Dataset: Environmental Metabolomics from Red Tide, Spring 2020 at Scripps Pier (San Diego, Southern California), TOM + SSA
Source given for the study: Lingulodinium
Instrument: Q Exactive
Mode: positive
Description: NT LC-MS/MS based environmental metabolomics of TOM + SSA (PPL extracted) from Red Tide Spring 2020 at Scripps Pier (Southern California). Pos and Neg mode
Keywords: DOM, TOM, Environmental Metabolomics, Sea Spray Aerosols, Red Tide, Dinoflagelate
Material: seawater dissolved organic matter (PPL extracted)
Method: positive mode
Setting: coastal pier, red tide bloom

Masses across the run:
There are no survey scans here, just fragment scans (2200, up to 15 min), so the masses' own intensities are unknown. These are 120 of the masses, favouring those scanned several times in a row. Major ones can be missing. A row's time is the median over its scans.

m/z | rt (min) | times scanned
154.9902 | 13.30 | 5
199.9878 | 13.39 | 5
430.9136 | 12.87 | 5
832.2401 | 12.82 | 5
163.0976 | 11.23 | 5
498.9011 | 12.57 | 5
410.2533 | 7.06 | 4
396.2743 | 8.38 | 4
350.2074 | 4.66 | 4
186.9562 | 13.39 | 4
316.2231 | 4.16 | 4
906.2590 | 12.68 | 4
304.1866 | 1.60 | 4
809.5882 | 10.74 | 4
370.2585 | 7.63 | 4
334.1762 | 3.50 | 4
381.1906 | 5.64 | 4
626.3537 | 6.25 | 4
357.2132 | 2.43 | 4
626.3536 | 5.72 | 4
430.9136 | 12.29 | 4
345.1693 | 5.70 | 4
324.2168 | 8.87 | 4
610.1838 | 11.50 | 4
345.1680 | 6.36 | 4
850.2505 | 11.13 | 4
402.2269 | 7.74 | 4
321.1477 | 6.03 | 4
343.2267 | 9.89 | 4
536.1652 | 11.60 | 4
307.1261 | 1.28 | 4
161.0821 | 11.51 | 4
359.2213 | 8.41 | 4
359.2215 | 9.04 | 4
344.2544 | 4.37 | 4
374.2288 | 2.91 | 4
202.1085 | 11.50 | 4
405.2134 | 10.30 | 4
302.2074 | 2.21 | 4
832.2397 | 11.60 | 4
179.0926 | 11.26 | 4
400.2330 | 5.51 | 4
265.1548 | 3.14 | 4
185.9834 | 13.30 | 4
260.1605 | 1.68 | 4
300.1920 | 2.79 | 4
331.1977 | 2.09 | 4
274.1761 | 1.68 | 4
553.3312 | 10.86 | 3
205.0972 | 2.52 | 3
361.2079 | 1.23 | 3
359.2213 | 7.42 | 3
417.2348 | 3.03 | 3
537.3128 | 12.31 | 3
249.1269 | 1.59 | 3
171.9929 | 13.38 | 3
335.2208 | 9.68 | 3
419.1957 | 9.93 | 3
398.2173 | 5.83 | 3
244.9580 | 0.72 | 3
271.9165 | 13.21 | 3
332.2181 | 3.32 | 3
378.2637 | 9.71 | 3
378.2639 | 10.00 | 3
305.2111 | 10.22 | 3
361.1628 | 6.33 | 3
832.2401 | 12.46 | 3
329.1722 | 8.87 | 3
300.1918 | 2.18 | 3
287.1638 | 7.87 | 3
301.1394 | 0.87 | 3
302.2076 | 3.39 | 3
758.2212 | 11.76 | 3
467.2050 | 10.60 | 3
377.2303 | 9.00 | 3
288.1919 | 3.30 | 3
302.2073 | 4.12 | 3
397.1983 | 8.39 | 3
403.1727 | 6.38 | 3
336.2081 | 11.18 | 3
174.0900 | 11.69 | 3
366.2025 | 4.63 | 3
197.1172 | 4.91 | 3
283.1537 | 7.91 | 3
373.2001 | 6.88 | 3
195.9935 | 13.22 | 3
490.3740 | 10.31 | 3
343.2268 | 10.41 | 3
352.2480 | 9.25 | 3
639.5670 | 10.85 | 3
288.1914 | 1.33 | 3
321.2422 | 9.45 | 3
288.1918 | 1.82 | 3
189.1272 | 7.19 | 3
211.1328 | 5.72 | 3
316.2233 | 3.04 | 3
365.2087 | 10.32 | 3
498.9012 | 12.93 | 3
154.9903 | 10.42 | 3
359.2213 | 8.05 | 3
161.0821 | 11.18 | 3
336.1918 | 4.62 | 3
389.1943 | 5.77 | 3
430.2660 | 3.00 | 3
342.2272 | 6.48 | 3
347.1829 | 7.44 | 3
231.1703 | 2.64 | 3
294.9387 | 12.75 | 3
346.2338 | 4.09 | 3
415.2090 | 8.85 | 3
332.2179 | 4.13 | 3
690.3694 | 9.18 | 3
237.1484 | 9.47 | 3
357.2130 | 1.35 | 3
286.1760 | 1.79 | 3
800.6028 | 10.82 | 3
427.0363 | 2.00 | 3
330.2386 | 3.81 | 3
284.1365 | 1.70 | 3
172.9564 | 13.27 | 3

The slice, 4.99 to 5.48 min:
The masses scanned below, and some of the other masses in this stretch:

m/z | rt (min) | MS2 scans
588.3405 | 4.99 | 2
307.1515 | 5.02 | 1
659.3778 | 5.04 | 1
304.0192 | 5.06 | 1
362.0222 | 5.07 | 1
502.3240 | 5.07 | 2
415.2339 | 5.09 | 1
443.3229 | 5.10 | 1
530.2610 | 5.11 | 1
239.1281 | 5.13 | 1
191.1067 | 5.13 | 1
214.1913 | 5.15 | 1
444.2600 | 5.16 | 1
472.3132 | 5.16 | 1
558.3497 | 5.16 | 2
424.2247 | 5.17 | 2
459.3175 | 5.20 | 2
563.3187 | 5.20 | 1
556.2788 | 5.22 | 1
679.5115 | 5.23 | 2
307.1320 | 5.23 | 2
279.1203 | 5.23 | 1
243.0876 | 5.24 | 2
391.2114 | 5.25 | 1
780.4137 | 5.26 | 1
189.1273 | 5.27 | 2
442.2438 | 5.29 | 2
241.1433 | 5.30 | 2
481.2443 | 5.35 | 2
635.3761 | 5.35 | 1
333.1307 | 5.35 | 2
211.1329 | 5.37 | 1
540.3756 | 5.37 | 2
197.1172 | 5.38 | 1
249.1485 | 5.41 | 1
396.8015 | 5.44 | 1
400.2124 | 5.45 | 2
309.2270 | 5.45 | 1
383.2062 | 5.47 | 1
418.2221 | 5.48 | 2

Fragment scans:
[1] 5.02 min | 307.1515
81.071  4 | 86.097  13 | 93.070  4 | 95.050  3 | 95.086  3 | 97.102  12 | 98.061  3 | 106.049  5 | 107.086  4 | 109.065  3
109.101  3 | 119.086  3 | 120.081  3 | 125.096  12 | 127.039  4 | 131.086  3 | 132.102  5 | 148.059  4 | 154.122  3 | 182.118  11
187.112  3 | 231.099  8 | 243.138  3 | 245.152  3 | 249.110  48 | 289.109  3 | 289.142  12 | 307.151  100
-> Losses from the precursor: H2O to 289.142. Fragments with one fitting formula: 154.122 C9H16NO+, 132.102 C6H14NO2+, 131.086 C10H11+, 127.039 C6H7O3+, 125.096 C8H13O+, 120.081 C8H10N+, 119.086 C9H11+, 109.101 C8H13+, 109.065 C7H9O+, 107.086 C8H11+, 98.061 C5H8NO+, 97.102 C7H13+, 95.050 C6H7O+, 93.070 C7H9+, 86.097 C5H12N+.

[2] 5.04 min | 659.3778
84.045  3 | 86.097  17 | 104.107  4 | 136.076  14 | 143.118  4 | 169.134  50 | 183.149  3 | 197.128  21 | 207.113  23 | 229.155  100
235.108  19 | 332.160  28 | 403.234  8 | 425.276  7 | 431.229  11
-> C33H51N6O8+; most likely C33H50N6O8 as [M+H]+. No structure assigned. Estimated probability 0.88.
Peak assignments: 431.229: C22H31N4O5+; 425.276: C21H37N4O5+; 332.160: C17H22N3O4+; 235.108: C12H15N2O3+; 229.155: C11H21N2O3+; 207.113: C11H15N2O2+; 197.128: C10H17N2O2+; 169.134: C9H17N2O+; 143.118: C7H15N2O+; 136.076: C8H10NO+; 104.107: C5H14NO+; 86.097: C5H12N+

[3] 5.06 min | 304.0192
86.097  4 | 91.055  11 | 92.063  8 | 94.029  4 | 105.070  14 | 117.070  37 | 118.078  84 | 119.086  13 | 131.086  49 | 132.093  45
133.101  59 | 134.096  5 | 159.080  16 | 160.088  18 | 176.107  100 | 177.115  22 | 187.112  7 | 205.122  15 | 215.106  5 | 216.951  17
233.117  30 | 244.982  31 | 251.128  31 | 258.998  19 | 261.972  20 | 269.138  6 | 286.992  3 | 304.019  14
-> Losses from the precursor: C3H6 to 261.972, CH3NO to 258.998. Fragments with one fitting formula: 91.055 C7H7+.

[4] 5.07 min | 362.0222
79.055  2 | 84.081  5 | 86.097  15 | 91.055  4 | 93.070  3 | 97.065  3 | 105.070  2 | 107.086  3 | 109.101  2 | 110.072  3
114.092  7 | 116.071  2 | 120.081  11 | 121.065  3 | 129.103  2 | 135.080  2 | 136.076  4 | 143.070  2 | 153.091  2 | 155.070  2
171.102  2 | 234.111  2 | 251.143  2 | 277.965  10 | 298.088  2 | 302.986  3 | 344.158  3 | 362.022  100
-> Fragments with one fitting formula: 155.070 C8H11O3+, 153.091 C9H13O2+, 143.070 C7H11O3+, 136.076 C8H10NO+, 135.080 C9H11O+, 129.103 C6H13N2O+, 121.065 C8H9O+, 120.081 C8H10N+, 116.071 C5H10NO2+, 114.092 C6H12NO+, 110.072 C5H8N3+, 109.101 C8H13+, 107.086 C8H11+, 105.070 C8H9+, 97.065 C6H9O+, 93.070 C7H9+, 91.055 C7H7+, 86.097 C5H12N+.

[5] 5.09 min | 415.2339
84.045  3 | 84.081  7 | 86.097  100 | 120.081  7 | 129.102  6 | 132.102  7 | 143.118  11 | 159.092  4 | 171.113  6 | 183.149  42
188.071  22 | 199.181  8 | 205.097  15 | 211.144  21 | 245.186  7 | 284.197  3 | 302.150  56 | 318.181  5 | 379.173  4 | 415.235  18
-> [M+H]+ of C22H30N4O4; a weak lead is CC(C)CC(N)C(=O)N1CCCC1C(=O)NC(Cc1c[nH]c2ccccc12)C(=O)O or something close to it. Estimated probability 0.51. Class: Carboxylic acids and derivatives.
Peak assignments: 415.235: C22H31N4O4+ precursor; 318.181: C17H24N3O3+; 302.150: C16H20N3O3+; 245.186: C12H25N2O3+; 211.144: C11H19N2O2+; 205.097: C11H13N2O2+; 199.181: C11H23N2O+; 188.071: C11H10NO2+; 183.149: C10H19N2O+; 171.113: C8H15N2O2+; 159.092: C10H11N2+; 143.118: C7H15N2O+; 132.102: C6H14NO2+; 129.102: C6H13N2O+; 120.081: C8H10N+; 86.097: C5H12N+; 84.081: C5H10N+
Possible structures for C22H30N4O4 [M+H]+ (probability): 25% CC(C)CC(N)C(=O)N1CCCC1C(=O)NC(Cc1c[nH]c2ccccc12)C(=O)O; 18% CCC(C)C(N)C(=O)N1CCCC1C(=O)NC(Cc1c[nH]c2ccccc12)C(=O)O; 57% other

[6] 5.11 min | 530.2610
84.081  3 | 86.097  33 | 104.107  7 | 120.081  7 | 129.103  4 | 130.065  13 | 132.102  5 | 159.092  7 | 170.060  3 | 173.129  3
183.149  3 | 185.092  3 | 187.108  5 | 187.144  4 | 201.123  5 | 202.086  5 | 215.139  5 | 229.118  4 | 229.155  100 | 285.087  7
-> Formula candidates: C26H36N5O7+ 0.09. Fragments with one fitting formula: 159.092 C10H11N2+, 130.065 C9H8N+, 120.081 C8H10N+, 104.107 C5H14NO+, 86.097 C5H12N+.

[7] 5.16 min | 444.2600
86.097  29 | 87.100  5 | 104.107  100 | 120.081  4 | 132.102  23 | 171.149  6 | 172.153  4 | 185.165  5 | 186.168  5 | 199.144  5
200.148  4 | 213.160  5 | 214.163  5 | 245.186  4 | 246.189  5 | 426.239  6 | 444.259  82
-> Formula candidates: C23H34N5O4+ 0.14. Fragments with one fitting formula: 171.149 C9H19N2O+, 132.102 C6H14NO2+, 104.107 C5H14NO+, 86.097 C5H12N+.

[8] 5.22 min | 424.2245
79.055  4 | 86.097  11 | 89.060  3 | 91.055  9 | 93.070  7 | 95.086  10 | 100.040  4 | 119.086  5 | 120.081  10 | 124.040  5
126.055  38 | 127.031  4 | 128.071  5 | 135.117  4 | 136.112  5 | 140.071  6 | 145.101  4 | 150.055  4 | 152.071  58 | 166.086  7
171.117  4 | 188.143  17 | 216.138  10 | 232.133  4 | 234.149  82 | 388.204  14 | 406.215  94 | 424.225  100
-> C23H35ClNO4+; most likely C23H34ClNO4 as [M+H]+. No structure assigned. Estimated probability 0.88.
Peak assignments: 424.225: C23H35ClNO4+ precursor; 406.215: C23H33ClNO3+; 388.204: C23H31ClNO2+; 234.149: C14H20NO2+; 232.133: C14H18NO2+; 216.138: C14H18NO+; 188.143: C13H18N+; 171.117: C13H15+; 166.086: C9H12NO2+; 152.071: C8H10NO2+; 150.055: C8H8NO2+; 145.101: C11H13+; 140.071: C7H10NO2+; 136.112: C9H14N+; 128.071: C6H10NO2+; 127.031: C7H8Cl+; 126.055: C6H8NO2+; 124.040: C6H6NO2+; 120.081: C8H10N+; 119.086: C9H11+; 100.040: C4H6NO2+; 95.086: C7H11+; 93.070: C7H9+; 91.055: C7H7+; 86.097: C5H12N+; 79.055: C6H7+

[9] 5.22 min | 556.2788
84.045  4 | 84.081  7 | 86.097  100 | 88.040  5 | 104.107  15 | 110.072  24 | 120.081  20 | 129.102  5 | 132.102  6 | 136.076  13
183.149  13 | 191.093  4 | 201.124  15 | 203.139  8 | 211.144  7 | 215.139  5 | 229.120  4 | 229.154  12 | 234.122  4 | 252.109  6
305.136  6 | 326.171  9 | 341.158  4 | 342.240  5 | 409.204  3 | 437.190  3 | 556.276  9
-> Fragments with one fitting formula: 136.076 C8H10NO+, 132.102 C6H14NO2+, 120.081 C8H10N+, 110.072 C5H8N3+, 104.107 C5H14NO+, 86.097 C5H12N+.

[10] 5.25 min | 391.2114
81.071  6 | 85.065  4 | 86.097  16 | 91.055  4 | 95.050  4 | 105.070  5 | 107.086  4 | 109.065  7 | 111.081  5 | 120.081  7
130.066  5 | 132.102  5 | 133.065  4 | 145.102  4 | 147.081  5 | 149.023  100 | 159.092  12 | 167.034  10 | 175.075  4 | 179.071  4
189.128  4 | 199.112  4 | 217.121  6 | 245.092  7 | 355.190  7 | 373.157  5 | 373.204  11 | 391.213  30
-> Fragments with one fitting formula: 159.092 C10H11N2+, 120.081 C8H10N+, 109.065 C7H9O+.

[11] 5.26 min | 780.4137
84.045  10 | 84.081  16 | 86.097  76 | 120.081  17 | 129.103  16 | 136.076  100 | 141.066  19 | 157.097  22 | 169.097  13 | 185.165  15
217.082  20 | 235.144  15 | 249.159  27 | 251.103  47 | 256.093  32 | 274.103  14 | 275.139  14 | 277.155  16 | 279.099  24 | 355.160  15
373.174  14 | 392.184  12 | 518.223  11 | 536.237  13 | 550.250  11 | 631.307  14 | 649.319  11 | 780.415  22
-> Fragments with one fitting formula: 169.097 C8H13N2O2+, 157.097 C7H13N2O2+, 141.066 C6H9N2O2+, 136.076 C8H10NO+, 129.103 C6H13N2O+, 120.081 C8H10N+, 86.097 C5H12N+, 84.045 C4H6NO+.

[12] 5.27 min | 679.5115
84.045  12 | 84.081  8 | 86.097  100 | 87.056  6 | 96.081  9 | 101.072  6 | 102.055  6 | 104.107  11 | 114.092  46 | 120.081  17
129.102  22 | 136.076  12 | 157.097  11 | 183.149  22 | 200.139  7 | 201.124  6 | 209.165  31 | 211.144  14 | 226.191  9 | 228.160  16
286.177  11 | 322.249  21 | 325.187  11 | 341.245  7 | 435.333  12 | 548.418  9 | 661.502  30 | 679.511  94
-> Best ion formula, uncertain: C36H67N6O6+. Estimated probability 0.68.
Peak assignments: 679.511: C36H67N6O6+ precursor; 661.502: C36H65N6O5+; 548.418: C30H54N5O4+; 435.333: C24H43N4O3+; 341.245: C19H29N6+; 325.187: C15H25N4O4+; 322.249: C18H32N3O2+; 286.177: C13H24N3O4+; 228.160: C12H22NO3+; 226.191: C12H24N3O+; 211.144: C11H19N2O2+; 209.165: C12H21N2O+; 201.124: C9H17N2O3+; 200.139: C9H18N3O2+; 183.149: C10H19N2O+; 157.097: C7H13N2O2+; 136.076: C8H10NO+; 129.102: C6H13N2O+; 120.081: C8H10N+; 114.092: C6H12NO+; 104.107: C5H14NO+; 102.055: C4H8NO2+; 101.072: C4H9N2O+; 96.081: C6H10N+; 87.056: C3H7N2O+; 86.097: C5H12N+; 84.081: C5H10N+; 84.045: C4H6NO+
Possible structures (probability): 37% O=C1CCCCCNC(=O)CCCCCNC(=O)CCCCCNC(=O)CCCCCNC(=O)CCCCCNC(=O)CCCCCN1 as [M+H]+; 4% NCCCCCC(=O)NCCCCCC(=O)NCCCCCC(=O)NCCCCCC(=O)NCCCCCC(=O)NCCCCCC(=O)O as [M+H-H2O]+; 59% other

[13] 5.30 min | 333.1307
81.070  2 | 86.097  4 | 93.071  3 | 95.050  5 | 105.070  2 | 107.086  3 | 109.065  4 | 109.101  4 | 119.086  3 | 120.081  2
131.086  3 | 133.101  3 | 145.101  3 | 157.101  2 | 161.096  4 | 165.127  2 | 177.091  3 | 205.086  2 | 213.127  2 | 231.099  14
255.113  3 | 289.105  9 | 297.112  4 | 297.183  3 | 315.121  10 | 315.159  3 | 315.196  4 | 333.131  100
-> Losses from the precursor: H2O to 315.121. Fragments with one fitting formula: 165.127 C11H17O+, 157.101 C12H13+, 145.101 C11H13+, 133.101 C10H13+, 131.086 C10H11+, 120.081 C8H10N+, 119.086 C9H11+, 109.101 C8H13+, 109.065 C7H9O+, 107.086 C8H11+, 105.070 C8H9+, 95.050 C6H7O+, 86.097 C5H12N+.

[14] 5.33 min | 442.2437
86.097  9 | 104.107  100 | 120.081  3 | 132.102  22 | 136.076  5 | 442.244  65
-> Formula candidates: C22H36NO8+ 0.74. Fragments with one fitting formula: 132.102 C6H14NO2+, 104.107 C5H14NO+.

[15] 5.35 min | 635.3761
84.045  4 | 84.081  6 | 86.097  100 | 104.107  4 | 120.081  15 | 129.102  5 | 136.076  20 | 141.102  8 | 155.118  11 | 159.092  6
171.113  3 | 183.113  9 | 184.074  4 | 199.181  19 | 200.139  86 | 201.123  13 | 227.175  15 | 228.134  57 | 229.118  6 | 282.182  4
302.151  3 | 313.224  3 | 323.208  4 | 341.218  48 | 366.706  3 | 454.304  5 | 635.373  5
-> C31H51N6O8+; most likely C31H50N6O8 as [M+H]+. No structure assigned. Estimated probability 0.83.
Peak assignments: 635.373: C31H51N6O8+ precursor; 282.182: C14H24N3O3+; 229.118: C10H17N2O4+; 228.134: C10H18N3O3+; 227.175: C12H23N2O2+; 201.123: C9H17N2O3+; 200.139: C9H18N3O2+; 199.181: C11H23N2O+; 183.113: C9H15N2O2+; 159.092: C10H11N2+; 155.118: C8H15N2O+; 141.102: C7H13N2O+; 136.076: C8H10NO+; 129.102: C6H13N2O+; 120.081: C8H10N+; 86.097: C5H12N+; 84.081: C5H10N+; 84.045: C4H6NO+
Possible structures for C31H50N6O8 [M+H]+ (probability): 8% CCC(C)C(NC(=O)CNC(=O)CNC(=O)C(CC(C)C)NC(=O)C(N)CC(C)C)C(=O)NC(Cc1ccc(O)cc1)C(=O)O (in silico); 5% CCC(C)C(NC(=O)C(C)NC(=O)C(Cc1ccccc1)NC(=O)C(C)NC(=O)C(N)CC(C)C)C(=O)NC(C(=O)O)C(C)O; 3% CCC(C)C(NC(=O)C(CC(N)=O)NC(=O)C(N)CC(C)C)C(=O)NC(C(=O)NC(Cc1ccc(O)cc1)C(=O)O)C(C)CC (in silico); 84% other

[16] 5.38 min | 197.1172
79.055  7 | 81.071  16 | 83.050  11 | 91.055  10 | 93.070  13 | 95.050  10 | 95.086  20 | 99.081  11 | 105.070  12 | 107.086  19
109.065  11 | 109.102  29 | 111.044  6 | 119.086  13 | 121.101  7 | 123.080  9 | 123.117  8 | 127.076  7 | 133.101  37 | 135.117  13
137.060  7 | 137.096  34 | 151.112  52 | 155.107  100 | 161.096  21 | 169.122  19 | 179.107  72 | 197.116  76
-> [M+H]+ of C11H16O3; best candidate, uncertain: Loliolide, CC1(C)CC(O)CC2(C)OC(=O)C=C12. Estimated probability 0.53.
Peak assignments: 197.116: C11H17O3+ precursor; 179.107: C11H15O2+; 169.122: C10H17O2+; 161.096: C11H13O+; 155.107: C9H15O2+; 151.112: C10H15O+; 137.096: C9H13O+; 137.060: C8H9O2+; 135.117: C10H15+; 133.101: C10H13+; 127.076: C7H11O2+; 123.117: C9H15+; 123.080: C8H11O+; 121.101: C9H13+; 119.086: C9H11+; 111.044: C6H7O2+; 109.102: C8H13+; 109.065: C7H9O+; 107.086: C8H11+; 105.070: C8H9+; 99.081: C6H11O+; 95.086: C7H11+; 95.050: C6H7O+; 93.070: C7H9+; 91.055: C7H7+; 83.050: C5H7O+; 81.071: C6H9+; 79.055: C6H7+
Possible structures for C11H16O3 [M+H]+ (probability): 53% Loliolide, CC1(C)CC(O)CC2(C)OC(=O)C=C12; 3% 2-acetyl-4,4,6-trimethylcyclohexane-1,3-dione, CC(=O)C1C(=O)C(C)CC(C)(C)C1=O; 44% other

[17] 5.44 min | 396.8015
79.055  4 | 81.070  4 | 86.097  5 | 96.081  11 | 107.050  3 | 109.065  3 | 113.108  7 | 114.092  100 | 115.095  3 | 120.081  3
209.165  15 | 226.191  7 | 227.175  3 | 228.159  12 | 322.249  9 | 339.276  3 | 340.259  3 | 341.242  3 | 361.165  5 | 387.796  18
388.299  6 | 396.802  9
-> Fragments with one fitting formula: 114.092 C6H12NO+, 113.108 C6H13N2+, 96.081 C6H10N+.

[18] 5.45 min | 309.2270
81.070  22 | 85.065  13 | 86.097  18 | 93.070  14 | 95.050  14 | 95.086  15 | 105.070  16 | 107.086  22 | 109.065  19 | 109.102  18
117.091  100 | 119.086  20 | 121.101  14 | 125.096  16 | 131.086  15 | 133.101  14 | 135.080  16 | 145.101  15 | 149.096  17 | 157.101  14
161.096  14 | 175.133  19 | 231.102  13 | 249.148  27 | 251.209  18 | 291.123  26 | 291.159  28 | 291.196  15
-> Fragments with one fitting formula: 117.091 C6H13O2+, 109.102 C8H13+, 109.065 C7H9O+, 107.086 C8H11+, 105.070 C8H9+, 95.086 C7H11+, 95.050 C6H7O+, 93.070 C7H9+, 86.097 C5H12N+.

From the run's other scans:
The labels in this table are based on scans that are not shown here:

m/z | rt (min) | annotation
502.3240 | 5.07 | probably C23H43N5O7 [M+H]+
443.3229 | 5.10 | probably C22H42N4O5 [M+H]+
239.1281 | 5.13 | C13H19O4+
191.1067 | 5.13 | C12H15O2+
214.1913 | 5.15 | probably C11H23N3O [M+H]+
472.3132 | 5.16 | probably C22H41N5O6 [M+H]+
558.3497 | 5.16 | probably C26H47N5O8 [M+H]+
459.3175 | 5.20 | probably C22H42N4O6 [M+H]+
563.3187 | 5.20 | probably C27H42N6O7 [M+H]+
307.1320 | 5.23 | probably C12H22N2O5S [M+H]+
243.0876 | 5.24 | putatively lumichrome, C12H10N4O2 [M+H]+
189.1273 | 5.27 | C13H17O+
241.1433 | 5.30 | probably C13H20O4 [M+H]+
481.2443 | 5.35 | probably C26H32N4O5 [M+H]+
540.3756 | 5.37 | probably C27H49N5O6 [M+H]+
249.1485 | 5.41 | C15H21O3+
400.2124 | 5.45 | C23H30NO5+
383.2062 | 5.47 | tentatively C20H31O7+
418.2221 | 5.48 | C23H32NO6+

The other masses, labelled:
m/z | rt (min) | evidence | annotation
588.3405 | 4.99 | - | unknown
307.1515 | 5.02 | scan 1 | unknown
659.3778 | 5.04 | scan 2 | probably C33H50N6O8 [M+H]+
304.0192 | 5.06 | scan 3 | unknown
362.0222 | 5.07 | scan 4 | unknown
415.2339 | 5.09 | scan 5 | tentatively CC(C)CC(N)C(=O)N1CCCC1C(=O)NC(Cc1c[nH]c2ccccc12)C(=O)O or an isomer, C22H30N4O4 [M+H]+
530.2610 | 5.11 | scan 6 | unknown
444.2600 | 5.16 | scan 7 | unknown
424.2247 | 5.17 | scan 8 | probably C23H34ClNO4 [M+H]+
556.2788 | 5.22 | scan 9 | unknown
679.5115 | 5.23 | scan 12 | tentatively C36H67N6O6+
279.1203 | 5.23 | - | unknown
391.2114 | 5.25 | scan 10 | unknown
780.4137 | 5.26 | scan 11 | unknown
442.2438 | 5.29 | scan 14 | unknown
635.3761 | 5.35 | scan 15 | probably C31H50N6O8 [M+H]+
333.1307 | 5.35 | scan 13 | unknown
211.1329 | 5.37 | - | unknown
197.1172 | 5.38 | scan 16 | tentatively Loliolide, C11H16O3 [M+H]+
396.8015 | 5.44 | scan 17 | unknown
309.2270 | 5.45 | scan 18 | unknown